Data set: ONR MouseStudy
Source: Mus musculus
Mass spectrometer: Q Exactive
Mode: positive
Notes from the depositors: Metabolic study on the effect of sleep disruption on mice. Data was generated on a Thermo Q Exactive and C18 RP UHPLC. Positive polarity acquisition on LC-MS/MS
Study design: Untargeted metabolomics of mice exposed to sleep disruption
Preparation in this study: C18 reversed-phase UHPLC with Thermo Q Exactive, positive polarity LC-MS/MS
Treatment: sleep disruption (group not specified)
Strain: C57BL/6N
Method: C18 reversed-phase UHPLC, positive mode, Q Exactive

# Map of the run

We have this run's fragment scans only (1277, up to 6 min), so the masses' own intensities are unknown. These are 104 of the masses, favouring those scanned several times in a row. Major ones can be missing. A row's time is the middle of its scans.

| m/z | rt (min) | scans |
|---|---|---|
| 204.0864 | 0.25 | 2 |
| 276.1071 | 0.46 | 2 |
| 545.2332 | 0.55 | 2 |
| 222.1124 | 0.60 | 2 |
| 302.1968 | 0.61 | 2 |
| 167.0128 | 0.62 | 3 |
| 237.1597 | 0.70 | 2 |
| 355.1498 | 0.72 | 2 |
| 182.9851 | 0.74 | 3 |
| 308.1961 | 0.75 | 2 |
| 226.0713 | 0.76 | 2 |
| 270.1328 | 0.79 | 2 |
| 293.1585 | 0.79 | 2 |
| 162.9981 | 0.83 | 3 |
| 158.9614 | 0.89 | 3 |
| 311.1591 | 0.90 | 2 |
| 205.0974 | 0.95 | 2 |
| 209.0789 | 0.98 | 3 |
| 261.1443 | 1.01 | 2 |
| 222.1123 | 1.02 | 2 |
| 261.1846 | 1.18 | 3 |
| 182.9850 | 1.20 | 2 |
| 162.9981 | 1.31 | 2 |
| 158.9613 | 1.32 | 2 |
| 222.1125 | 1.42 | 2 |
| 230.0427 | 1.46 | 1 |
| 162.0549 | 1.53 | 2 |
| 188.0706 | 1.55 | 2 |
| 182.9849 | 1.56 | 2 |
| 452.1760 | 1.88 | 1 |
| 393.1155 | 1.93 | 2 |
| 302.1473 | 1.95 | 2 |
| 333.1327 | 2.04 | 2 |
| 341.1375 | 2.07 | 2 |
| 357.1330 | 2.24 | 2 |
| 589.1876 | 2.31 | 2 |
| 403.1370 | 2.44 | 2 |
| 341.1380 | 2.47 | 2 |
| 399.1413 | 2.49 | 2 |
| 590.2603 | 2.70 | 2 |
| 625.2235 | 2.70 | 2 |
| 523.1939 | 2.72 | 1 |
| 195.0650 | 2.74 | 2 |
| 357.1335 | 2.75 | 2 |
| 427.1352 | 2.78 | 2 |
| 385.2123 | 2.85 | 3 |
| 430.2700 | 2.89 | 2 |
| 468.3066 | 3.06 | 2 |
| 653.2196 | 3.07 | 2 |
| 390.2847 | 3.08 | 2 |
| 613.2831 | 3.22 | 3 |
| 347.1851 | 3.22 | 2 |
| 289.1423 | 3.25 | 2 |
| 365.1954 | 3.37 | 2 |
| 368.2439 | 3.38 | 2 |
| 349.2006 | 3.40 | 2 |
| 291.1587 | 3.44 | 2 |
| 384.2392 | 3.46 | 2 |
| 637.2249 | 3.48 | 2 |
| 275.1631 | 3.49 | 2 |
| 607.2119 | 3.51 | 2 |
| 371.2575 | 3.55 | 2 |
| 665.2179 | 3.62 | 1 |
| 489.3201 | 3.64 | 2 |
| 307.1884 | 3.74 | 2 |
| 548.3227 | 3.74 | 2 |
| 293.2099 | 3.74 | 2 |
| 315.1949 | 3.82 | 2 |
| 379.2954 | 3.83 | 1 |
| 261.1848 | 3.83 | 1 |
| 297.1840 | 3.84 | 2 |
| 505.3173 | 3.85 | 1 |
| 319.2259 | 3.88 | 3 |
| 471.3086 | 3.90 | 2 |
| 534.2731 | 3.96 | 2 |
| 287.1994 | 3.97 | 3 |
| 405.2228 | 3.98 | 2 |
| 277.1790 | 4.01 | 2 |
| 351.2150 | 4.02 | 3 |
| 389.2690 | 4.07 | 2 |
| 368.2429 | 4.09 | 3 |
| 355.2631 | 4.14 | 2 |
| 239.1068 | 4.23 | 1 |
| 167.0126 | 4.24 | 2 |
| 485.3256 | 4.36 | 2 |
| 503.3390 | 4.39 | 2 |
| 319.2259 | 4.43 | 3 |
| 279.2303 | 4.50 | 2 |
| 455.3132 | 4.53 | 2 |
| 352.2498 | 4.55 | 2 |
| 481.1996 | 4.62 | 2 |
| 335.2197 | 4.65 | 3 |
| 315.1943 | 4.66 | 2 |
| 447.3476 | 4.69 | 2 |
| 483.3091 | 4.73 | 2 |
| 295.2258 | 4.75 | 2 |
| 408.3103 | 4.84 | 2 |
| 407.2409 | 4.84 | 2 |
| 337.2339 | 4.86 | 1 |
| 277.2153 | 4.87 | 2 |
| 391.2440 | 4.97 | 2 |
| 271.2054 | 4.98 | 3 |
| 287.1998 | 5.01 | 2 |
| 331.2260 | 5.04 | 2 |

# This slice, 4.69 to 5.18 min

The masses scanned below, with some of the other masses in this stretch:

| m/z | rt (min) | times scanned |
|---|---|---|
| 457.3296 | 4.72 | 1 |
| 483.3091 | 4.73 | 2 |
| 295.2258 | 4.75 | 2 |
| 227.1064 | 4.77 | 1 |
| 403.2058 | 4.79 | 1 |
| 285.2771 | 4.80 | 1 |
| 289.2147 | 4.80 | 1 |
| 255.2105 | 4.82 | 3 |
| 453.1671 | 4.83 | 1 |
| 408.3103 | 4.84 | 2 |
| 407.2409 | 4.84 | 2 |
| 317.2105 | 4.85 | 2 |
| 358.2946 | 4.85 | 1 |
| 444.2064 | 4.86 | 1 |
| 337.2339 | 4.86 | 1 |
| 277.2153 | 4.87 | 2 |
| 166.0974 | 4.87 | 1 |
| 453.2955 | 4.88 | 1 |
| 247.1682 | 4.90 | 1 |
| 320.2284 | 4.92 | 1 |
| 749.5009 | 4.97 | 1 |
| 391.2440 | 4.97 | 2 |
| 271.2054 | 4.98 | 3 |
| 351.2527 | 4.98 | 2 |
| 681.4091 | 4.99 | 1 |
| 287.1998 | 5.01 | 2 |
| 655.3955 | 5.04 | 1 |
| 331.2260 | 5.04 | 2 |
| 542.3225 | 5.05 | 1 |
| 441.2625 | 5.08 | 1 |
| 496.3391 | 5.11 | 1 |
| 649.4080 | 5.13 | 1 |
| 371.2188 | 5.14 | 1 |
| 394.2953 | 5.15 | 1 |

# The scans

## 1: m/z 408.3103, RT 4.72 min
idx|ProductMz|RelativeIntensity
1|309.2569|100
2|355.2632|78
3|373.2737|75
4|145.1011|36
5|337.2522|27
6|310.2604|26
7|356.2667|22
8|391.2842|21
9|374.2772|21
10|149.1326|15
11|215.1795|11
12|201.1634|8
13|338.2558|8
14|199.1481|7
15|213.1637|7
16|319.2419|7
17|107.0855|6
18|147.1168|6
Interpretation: [M+NH4]+ of C24H38O4. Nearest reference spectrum 12-Ketolithocholic acid, CC(CCC(=O)O)C1CCC2C3CCC4CC(O)CCC4(C)C3CC(=O)C12C; the fit is partial, so an isomer is as likely.
Annotated peaks:
  107.0855 C8H11+
  145.1011 C11H13+
  147.1168 C11H15+
  149.1326 C11H17+
  199.1481 C15H19+
  201.1634 C15H21+
  213.1637 C16H21+
  215.1795 C16H23+
  309.2569 C23H33+
  337.2522 C24H33O+
  355.2632 C24H35O2+ (loss of 2 H2O + NH3)
  373.2737 C24H37O3+ (loss of H2O + NH3)
  391.2842 C24H39O4+ (loss of NH3)

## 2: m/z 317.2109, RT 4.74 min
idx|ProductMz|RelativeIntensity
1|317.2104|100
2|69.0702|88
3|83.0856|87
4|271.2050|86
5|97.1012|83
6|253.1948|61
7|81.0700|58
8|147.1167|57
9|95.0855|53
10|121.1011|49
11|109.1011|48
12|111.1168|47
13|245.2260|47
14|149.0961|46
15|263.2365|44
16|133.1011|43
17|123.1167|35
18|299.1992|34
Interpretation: Best ion formula, uncertain: C20H29O3+. (p = 0.56).
Annotated peaks:
  69.0702 C5H9+
  81.0700 C6H9+
  83.0856 C6H11+
  95.0855 C7H11+
  97.1012 C7H13+
  109.1011 C8H13+
  111.1168 C8H15+
  121.1011 C9H13+
  123.1167 C9H15+
  133.1011 C10H13+
  147.1167 C11H15+
  149.0961 C10H13O+
  245.2260 C18H29+ (loss of C2O3)
  253.1948 C19H25+ (loss of CH2O2 + H2O)
  271.2050 C19H27O+ (loss of CH2O2)
  299.1992 C20H27O2+ (loss of H2O)
  317.2104 precursor

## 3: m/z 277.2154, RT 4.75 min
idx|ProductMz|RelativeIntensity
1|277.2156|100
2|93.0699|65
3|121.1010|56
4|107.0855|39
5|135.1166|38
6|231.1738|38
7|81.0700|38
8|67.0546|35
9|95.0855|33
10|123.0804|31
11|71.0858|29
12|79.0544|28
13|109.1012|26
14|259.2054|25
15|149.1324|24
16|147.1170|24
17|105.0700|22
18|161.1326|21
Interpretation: The ion is C18H29O2+. (p = 1.00).
Annotated peaks:
  67.0546 C5H7+
  71.0858 C5H11+
  79.0544 C6H7+
  81.0700 C6H9+
  93.0699 C7H9+
  95.0855 C7H11+
  105.0700 C8H9+
  107.0855 C8H11+
  109.1012 C8H13+
  121.1010 C9H13+
  123.0804 C8H11O+
  135.1166 C10H15+
  147.1170 C11H15+
  149.1324 C11H17+
  161.1326 C12H17+
  231.1738 C16H23O+ (loss of C2H6O)
  259.2054 C18H27O+ (loss of H2O)
  277.2156 precursor

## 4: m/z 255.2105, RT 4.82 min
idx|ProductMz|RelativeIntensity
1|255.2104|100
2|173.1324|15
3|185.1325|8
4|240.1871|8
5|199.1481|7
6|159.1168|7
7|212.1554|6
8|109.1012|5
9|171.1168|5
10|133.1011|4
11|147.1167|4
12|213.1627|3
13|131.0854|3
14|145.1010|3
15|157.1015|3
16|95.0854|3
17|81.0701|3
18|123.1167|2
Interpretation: The ion is C19H27+. (p = 1.00).
Annotated peaks:
  81.0701 C6H9+
  95.0854 C7H11+
  109.1012 C8H13+
  123.1167 C9H15+
  131.0854 C10H11+
  133.1011 C10H13+
  145.1010 C11H13+
  147.1167 C11H15+
  157.1015 C12H13+ (loss of C7H14)
  159.1168 C12H15+ (loss of C7H12)
  171.1168 C13H15+ (loss of C6H12)
  173.1324 C13H17+ (loss of C6H10)
  185.1325 C14H17+ (loss of C5H10)
  199.1481 C15H19+ (loss of C4H8)
  212.1554 C16H20+•
  213.1627 C16H21+ (loss of C3H6)
  240.1871 C18H24+•
  255.2104 precursor

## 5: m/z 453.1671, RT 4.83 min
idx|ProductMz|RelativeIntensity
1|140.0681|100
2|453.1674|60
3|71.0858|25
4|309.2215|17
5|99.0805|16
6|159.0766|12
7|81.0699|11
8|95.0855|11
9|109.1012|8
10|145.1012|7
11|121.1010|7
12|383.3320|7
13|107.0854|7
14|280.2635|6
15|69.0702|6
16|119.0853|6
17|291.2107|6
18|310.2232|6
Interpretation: Low-mass fragments fit 145.1012 C11H13+, 121.1010 C9H13+, 119.0853 C9H11+, 109.1012 C8H13+, 107.0854 C8H11+, 95.0855 C7H11+, 81.0699 C6H9+, 71.0858 C5H11+, 69.0702 C5H9+.

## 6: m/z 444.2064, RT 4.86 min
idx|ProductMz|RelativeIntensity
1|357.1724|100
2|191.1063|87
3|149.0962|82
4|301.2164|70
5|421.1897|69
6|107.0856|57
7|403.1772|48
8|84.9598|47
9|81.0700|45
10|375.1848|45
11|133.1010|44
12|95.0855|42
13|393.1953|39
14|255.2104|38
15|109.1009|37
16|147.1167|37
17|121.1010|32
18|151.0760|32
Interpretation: Low-mass fragments fit 147.1167 C11H15+, 133.1010 C10H13+, 121.1010 C9H13+, 109.1009 C8H13+, 107.0856 C8H11+, 95.0855 C7H11+, 81.0700 C6H9+.

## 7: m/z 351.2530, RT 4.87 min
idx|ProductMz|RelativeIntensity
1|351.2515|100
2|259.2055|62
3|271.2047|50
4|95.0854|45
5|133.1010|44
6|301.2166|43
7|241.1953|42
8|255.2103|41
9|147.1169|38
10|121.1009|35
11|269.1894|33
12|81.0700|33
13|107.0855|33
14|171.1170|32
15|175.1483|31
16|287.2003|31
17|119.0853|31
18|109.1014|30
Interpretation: C21H35O4+; most likely C21H34O4 as [M+H]+. No structure assigned. (p = 0.83).
Annotated peaks:
  81.0700 C6H9+
  95.0854 C7H11+
  107.0855 C8H11+
  109.1014 C8H13+
  119.0853 C9H11+
  121.1009 C9H13+
  133.1010 C10H13+
  147.1169 C11H15+
  171.1170 C13H15+
  175.1483 C13H19+
  241.1953 C18H25+
  255.2103 C19H27+
  259.2055 C18H27O+ (loss of C3H8O3)
  269.1894 C19H25O+
  271.2047 C19H27O+
  287.2003 C19H27O2+
  301.2166 C20H29O2+
  351.2515 precursor

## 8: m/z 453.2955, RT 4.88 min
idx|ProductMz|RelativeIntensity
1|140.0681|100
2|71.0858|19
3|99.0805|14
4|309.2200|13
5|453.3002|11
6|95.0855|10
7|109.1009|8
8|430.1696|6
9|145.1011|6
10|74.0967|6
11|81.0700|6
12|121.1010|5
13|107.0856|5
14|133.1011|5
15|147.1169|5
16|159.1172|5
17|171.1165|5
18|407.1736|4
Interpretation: Best ion formula, uncertain: C27H42NaO4+. Another ion of the same compound would help confirm this. Some main peaks are unassigned, so the spectrum may be mixed.

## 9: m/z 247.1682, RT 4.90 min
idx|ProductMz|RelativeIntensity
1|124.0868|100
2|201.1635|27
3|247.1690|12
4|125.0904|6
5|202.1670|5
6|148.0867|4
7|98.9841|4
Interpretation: Best ion formula, uncertain: C16H23O2+. May be an in-source fragment.

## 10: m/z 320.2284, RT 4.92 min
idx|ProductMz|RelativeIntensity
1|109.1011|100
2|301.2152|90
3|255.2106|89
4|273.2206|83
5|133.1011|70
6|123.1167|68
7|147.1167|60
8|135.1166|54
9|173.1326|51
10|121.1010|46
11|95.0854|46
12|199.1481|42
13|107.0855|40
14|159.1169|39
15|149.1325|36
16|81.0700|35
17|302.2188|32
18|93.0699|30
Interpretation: Best ion formula, uncertain: C20H31O3+. What was isolated is the M+1 isotope of that ion. (p = 0.78)

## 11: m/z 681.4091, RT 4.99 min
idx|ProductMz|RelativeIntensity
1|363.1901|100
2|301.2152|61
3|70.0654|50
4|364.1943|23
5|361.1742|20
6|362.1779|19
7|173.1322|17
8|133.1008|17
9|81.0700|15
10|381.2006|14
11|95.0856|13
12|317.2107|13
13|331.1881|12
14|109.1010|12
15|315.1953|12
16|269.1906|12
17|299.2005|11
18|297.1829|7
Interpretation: Low-mass fragments fit 173.1322 C13H17+, 133.1008 C10H13+, 109.1010 C8H13+, 95.0856 C7H11+, 81.0700 C6H9+, 70.0654 C4H8N+.

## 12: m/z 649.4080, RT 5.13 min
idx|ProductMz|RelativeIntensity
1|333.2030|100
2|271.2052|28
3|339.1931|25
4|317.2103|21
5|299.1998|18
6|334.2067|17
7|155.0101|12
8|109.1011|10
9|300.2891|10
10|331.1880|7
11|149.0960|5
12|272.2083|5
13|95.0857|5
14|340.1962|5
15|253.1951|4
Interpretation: Low-mass fragments fit 109.1011 C8H13+, 95.0857 C7H11+.

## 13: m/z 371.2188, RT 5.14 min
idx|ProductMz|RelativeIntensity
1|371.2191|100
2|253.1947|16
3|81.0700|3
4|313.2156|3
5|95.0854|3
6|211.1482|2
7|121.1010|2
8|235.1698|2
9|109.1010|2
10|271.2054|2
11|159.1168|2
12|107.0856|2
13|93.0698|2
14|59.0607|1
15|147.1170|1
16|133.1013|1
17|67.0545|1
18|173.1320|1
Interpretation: C21H32NaO4+; most likely C21H32O4 as [M+Na]+. No structure assigned. Another ion of the same compound would help confirm this. (p = 0.83).
Annotated peaks:
  67.0545 C5H7+
  81.0700 C6H9+
  93.0698 C7H9+
  95.0854 C7H11+
  107.0856 C8H11+
  109.1010 C8H13+
  121.1010 C9H13+
  133.1013 C10H13+
  147.1170 C11H15+
  159.1168 C12H15+
  173.1320 C13H17+
  211.1482 C16H19+
  235.1698 C15H23O2+
  253.1947 C19H25+
  271.2054 C19H27O+
  371.2191 precursor

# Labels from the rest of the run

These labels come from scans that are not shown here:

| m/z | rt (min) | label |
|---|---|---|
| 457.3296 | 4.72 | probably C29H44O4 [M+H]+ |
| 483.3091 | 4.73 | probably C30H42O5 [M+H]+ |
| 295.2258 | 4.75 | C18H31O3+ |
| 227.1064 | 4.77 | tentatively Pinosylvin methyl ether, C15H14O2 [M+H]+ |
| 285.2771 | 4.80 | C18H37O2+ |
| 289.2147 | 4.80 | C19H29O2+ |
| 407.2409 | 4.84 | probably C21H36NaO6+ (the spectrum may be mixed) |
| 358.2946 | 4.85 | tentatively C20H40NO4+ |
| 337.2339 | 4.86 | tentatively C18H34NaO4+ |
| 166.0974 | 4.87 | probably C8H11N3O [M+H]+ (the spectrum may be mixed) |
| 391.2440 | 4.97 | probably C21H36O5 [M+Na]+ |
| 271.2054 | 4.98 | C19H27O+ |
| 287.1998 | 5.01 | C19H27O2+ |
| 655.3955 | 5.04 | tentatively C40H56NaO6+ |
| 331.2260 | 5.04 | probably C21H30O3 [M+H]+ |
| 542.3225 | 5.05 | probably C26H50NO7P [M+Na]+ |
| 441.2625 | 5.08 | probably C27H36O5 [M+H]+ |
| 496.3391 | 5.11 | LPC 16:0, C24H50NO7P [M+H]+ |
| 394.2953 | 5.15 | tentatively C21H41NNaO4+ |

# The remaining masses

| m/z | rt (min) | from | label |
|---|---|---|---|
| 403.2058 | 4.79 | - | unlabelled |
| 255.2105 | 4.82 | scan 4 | C19H27+ |
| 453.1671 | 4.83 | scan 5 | unlabelled |
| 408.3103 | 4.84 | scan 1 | tentatively 12-Ketolithocholic acid or an isomer, C24H38O4 [M+NH4]+ |
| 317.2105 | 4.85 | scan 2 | tentatively C20H29O3+ |
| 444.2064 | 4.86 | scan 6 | unlabelled |
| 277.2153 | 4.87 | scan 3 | C18H29O2+ |
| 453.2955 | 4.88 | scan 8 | tentatively C27H42NaO4+ (the spectrum may be mixed) |
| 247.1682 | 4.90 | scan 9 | tentatively C16H23O2+ |
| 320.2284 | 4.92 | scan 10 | perhaps an isotope peak of C20H31O3+ |
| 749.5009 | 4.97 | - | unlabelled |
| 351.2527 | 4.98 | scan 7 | probably C21H34O4 [M+H]+ |
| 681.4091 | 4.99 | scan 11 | unlabelled |
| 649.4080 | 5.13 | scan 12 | unlabelled |
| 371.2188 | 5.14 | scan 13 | probably C21H32O4 [M+Na]+ |